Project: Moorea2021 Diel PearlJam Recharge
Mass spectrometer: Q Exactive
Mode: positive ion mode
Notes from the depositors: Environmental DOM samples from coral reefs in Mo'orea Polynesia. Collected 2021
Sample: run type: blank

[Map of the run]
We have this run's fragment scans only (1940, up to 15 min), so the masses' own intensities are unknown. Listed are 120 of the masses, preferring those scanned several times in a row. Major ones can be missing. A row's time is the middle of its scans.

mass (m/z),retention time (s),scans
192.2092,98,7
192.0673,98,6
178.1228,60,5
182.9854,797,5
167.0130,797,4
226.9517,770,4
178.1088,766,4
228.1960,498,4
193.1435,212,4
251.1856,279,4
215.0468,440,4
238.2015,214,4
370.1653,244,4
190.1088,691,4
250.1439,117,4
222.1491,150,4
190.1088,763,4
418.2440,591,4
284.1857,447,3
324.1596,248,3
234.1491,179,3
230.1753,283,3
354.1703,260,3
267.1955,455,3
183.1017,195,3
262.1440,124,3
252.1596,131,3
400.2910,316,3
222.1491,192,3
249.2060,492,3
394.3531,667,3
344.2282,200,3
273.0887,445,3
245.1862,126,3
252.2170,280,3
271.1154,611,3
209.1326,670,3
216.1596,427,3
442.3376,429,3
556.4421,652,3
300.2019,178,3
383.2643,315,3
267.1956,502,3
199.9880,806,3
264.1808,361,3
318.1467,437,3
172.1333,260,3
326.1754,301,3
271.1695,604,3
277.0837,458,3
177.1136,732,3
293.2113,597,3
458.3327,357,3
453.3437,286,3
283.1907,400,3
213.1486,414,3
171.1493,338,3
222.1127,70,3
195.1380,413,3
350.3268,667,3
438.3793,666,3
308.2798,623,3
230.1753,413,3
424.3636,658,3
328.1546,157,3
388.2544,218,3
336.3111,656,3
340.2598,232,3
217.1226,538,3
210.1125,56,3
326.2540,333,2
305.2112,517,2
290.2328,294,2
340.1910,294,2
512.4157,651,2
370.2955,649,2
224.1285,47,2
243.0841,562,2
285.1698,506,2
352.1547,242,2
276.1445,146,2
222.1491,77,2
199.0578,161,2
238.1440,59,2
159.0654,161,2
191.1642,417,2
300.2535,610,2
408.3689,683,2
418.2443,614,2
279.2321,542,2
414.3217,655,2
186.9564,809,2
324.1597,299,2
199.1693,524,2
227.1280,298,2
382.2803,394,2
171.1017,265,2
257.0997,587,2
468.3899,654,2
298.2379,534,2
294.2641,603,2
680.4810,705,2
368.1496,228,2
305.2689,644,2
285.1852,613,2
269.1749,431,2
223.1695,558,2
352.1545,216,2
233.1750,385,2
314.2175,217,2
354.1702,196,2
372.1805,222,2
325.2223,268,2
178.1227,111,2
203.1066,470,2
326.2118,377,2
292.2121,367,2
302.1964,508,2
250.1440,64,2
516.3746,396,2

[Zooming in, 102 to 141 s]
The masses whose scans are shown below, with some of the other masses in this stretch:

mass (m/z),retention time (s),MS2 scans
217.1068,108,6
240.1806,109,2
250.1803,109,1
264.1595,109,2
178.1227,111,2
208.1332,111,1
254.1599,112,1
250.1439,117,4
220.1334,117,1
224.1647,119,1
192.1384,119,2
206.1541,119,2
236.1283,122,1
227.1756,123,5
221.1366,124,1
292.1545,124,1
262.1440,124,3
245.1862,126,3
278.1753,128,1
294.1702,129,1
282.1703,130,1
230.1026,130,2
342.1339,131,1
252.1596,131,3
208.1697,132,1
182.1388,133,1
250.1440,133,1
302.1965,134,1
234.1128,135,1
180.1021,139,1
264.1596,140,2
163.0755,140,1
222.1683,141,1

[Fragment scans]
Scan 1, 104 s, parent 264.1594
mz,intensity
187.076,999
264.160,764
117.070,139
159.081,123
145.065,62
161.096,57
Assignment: The ion is C15H22NO3+.
Assigned peaks: 264.160: precursor; 187.076: C12H11O2+; 161.096: C11H13O+; 159.081: C11H11O+; 145.065: C10H9O+; 117.070: C9H9+

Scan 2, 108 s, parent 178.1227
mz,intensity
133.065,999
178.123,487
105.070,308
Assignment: The ion is C11H16NO+.
Assigned peaks: 178.123: precursor; 133.065: C9H9O+ (C2H7N lost); 105.070: C8H9+ (C3H7NO lost)

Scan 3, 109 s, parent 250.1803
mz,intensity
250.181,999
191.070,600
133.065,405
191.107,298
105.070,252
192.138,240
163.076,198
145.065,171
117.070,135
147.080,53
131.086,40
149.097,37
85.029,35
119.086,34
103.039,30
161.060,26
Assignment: Likely formula C15H23NO2 ([M+H]+, ion C15H24NO2+).
Assigned peaks: 250.181: precursor; 192.138: C12H18NO+ (C3H6O lost); 191.107: C12H15O2+ (C3H9N lost); 163.076: C10H11O2+ (C5H13N lost); 149.097: C10H13O+; 147.080: C10H11O+; 133.065: C9H9O+; 131.086: C10H11+; 119.086: C9H11+; 117.070: C9H9+; 105.070: C8H9+; 85.029: C4H5O2+

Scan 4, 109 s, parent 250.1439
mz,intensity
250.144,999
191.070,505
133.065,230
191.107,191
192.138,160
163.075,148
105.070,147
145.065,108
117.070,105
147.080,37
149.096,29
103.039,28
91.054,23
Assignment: The ion is C14H20NO3+.
Assigned peaks: 250.144: precursor; 192.138: C12H18NO+ (C2H2O2 lost); 191.107: C12H15O2+ (C2H5NO lost); 191.070: C11H11O3+ (C3H9N lost); 163.075: C10H11O2+ (C4H9NO lost); 149.096: C10H13O+; 147.080: C10H11O+; 145.065: C10H9O+; 133.065: C9H9O+; 117.070: C9H9+; 105.070: C8H9+; 103.039: C4H7O3+; 91.054: C7H7+

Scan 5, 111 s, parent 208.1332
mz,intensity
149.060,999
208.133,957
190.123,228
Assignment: The ion is C12H18NO2+.
Assigned peaks: 208.133: precursor; 190.123: C12H16NO+ (H2O lost); 149.060: C9H9O2+ (C3H9N lost)

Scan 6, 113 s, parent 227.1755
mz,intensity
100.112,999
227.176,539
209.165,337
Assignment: The ion is C12H23N2O2+.
Assigned peaks: 227.176: precursor; 209.165: C12H21N2O+ (H2O lost); 100.112: C6H14N+

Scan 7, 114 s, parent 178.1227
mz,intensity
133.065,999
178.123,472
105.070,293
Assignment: The ion is C11H16NO+.
Assigned peaks: 178.123: precursor; 133.065: C9H9O+ (C2H7N lost); 105.070: C8H9+ (C3H7NO lost)

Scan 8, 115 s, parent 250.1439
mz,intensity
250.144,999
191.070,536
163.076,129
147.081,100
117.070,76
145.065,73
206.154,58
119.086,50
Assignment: The ion is C14H20NO3+.
Assigned peaks: 250.144: precursor; 206.154: C13H20NO+ (CO2 lost); 191.070: C11H11O3+ (C3H9N lost); 163.076: C10H11O2+ (C4H9NO lost); 147.081: C10H11O+; 145.065: C10H9O+; 119.086: C9H11+; 117.070: C9H9+

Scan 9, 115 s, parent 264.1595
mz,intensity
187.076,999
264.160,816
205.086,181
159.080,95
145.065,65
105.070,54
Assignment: The ion is C15H22NO3+.
Assigned peaks: 264.160: precursor; 205.086: C12H13O3+ (C3H9N lost); 187.076: C12H11O2+; 159.080: C11H11O+; 145.065: C10H9O+; 105.070: C8H9+

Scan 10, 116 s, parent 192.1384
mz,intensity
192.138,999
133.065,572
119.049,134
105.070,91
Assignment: The ion is C12H18NO+.
Assigned peaks: 192.138: precursor; 133.065: C9H9O+ (C3H9N lost); 119.049: C8H7O+ (C4H11N lost); 105.070: C8H9+ (C4H9NO lost)
Ranked candidates for C12H18NO [M]+: trimethyl-[2-(4-methylphenyl)-2-oxoethyl]azanium, Cc1ccc(C(=O)C[N+](C)(C)C)cc1 (0.25); other (0.75)

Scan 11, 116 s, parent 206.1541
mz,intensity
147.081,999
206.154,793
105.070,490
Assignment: The ion is C13H20NO+.
Assigned peaks: 206.154: precursor; 147.081: C10H11O+ (C3H9N lost); 105.070: C8H9+

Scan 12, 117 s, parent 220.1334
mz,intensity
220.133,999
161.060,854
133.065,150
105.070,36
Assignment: The ion is C13H18NO2+.
Assigned peaks: 220.133: precursor; 161.060: C10H9O2+ (C3H9N lost); 133.065: C9H9O+ (C4H9NO lost); 105.070: C8H9+

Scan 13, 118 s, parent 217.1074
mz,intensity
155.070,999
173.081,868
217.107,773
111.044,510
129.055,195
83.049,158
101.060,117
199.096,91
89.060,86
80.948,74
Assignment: The ion is C10H17O5+.
Assigned peaks: 217.107: precursor; 199.096: C10H15O4+ (H2O lost); 173.081: C8H13O4+ (C2H4O lost); 155.070: C8H11O3+ (C2H6O2 lost); 129.055: C6H9O3+ (C4H8O2 lost); 111.044: C6H7O2+; 101.060: C5H9O2+; 89.060: C4H9O2+; 83.049: C5H7O+

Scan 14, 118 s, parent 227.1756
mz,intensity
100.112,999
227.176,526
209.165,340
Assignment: The ion is C12H23N2O2+.
Assigned peaks: 227.176: precursor; 209.165: C12H21N2O+ (H2O lost); 100.112: C6H14N+

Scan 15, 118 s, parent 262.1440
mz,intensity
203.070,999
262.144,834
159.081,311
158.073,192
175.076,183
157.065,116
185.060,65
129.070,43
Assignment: The ion is C15H20NO3+.
Assigned peaks: 262.144: precursor; 203.070: C12H11O3+ (C3H9N lost); 185.060: C12H9O2+; 175.076: C11H11O2+ (C4H9NO lost); 159.081: C11H11O+; 158.073: C11H10O+•; 157.065: C11H9O+; 129.070: C10H9+

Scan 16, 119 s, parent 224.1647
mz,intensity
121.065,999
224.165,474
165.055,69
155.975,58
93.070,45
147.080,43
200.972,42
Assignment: The ion is C13H22NO2+.
Assigned peaks: 224.165: precursor; 147.080: C10H11O+; 121.065: C8H9O+; 93.070: C7H9+

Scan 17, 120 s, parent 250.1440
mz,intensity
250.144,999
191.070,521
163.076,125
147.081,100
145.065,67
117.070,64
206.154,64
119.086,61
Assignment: The ion is C14H20NO3+.
Assigned peaks: 250.144: precursor; 206.154: C13H20NO+ (CO2 lost); 191.070: C11H11O3+ (C3H9N lost); 163.076: C10H11O2+ (C4H9NO lost); 147.081: C10H11O+; 145.065: C10H9O+; 119.086: C9H11+; 117.070: C9H9+

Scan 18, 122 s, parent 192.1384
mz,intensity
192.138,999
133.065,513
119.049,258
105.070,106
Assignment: The ion is C12H18NO+. Likely class: Benzene and substituted derivatives.
Assigned peaks: 192.138: precursor; 133.065: C9H9O+ (C3H9N lost); 119.049: C8H7O+ (C4H11N lost); 105.070: C8H9+ (C4H9NO lost)

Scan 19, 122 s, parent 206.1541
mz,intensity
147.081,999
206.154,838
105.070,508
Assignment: The ion is C13H20NO+. This scan alone may not settle the call.
Assigned peaks: 206.154: precursor; 147.081: C10H11O+ (C3H9N lost); 105.070: C8H9+

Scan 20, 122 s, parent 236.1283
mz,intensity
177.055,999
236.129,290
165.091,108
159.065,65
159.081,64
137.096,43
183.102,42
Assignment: [M]+ of C13H18NO3; best candidate, uncertain: 2-(3-formylbenzoyl)oxyethyl-trimethylazanium, C[N+](C)(C)CCOC(=O)c1cccc(C=O)c1.
Assigned peaks: 236.129: precursor; 183.102: C10H15O3+ (C3H3N lost); 177.055: C10H9O3+ (C3H9N lost); 165.091: C10H13O2+ (C3H5NO lost); 159.081: C11H11O+ (C2H7NO2 lost); 137.096: C9H13O+ (C4H5NO2 lost)
Ranked candidates for C13H18NO3 [M]+: 2-(3-formylbenzoyl)oxyethyl-trimethylazanium, C[N+](C)(C)CCOC(=O)c1cccc(C=O)c1 (0.52); 2-(4-formylbenzoyl)oxyethyl-trimethylazanium, C[N+](C)(C)CCOC(=O)c1ccc(C=O)cc1 (0.08); 2-(2-formylbenzoyl)oxyethyl-trimethylazanium, C[N+](C)(C)CCOC(=O)c1ccccc1C=O (0.07); other (0.33)

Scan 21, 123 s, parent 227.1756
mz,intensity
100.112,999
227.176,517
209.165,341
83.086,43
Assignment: The ion is C12H23N2O2+.
Assigned peaks: 227.176: precursor; 209.165: C12H21N2O+ (H2O lost); 100.112: C6H14N+; 83.086: C6H11+

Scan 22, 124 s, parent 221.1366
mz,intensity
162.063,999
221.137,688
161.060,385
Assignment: The ion is C13H18NO2+. The selected precursor is its M+1 isotope peak.

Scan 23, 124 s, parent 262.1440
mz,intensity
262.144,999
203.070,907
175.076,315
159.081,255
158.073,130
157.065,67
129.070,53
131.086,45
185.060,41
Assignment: The ion is C15H20NO3+.
Assigned peaks: 262.144: precursor; 203.070: C12H11O3+ (C3H9N lost); 185.060: C12H9O2+; 175.076: C11H11O2+ (C4H9NO lost); 159.081: C11H11O+; 158.073: C11H10O+•; 157.065: C11H9O+; 131.086: C10H11+; 129.070: C10H9+

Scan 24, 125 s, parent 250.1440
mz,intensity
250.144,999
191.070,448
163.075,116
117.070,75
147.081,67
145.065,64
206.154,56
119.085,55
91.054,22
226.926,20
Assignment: The ion is C14H20NO3+.
Assigned peaks: 250.144: precursor; 206.154: C13H20NO+ (CO2 lost); 191.070: C11H11O3+ (C3H9N lost); 163.075: C10H11O2+ (C4H9NO lost); 147.081: C10H11O+; 145.065: C10H9O+; 119.085: C9H11+; 117.070: C9H9+; 91.054: C7H7+

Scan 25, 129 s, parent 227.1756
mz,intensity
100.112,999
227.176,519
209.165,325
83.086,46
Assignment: The ion is C12H23N2O2+.
Assigned peaks: 227.176: precursor; 209.165: C12H21N2O+ (H2O lost); 100.112: C6H14N+; 83.086: C6H11+

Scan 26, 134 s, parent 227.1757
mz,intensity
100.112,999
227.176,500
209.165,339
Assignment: The ion is C12H23N2O2+.
Assigned peaks: 227.176: precursor; 209.165: C12H21N2O+ (H2O lost); 100.112: C6H14N+

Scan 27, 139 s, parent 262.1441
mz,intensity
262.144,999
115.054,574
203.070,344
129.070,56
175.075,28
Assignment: The ion is C15H20NO3+.
Assigned peaks: 262.144: precursor; 203.070: C12H11O3+ (C3H9N lost); 175.075: C11H11O2+ (C4H9NO lost); 129.070: C10H9+; 115.054: C9H7+

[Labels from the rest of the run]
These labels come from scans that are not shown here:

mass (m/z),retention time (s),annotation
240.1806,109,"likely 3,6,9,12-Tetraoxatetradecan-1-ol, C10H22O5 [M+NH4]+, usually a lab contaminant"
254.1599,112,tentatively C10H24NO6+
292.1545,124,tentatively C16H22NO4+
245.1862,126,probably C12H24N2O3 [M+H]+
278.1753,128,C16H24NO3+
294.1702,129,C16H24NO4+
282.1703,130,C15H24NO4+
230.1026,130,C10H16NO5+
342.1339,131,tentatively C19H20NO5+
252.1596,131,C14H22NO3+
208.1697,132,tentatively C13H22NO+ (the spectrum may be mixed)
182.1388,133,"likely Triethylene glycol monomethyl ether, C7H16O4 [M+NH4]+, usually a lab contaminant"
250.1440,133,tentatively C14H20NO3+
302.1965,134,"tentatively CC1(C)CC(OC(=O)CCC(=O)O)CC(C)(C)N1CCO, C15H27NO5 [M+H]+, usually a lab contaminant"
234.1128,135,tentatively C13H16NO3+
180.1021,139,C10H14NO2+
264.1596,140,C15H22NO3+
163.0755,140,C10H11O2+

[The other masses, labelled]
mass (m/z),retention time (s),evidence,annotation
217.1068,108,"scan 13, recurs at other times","C10H17O5+ (perhaps background, or a peak's tail)"
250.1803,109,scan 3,probably C15H23NO2 [M+H]+
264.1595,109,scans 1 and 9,C15H22NO3+
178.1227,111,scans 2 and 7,C11H16NO+
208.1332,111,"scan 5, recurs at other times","C12H18NO2+ (perhaps background, or a peak's tail)"
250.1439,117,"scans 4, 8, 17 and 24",C14H20NO3+
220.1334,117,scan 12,C13H18NO2+
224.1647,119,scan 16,C13H22NO2+
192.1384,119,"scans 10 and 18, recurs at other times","C12H18NO+ (perhaps background, or a peak's tail)"
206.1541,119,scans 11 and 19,C13H20NO+
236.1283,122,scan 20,"tentatively 2-(3-formylbenzoyl)oxyethyl-trimethylazanium, C13H18NO3 [M]+"
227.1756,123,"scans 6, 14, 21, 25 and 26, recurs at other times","C12H23N2O2+ (perhaps background, or a peak's tail)"
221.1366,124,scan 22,perhaps an isotope peak of C13H18NO2+
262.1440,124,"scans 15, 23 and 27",C15H20NO3+
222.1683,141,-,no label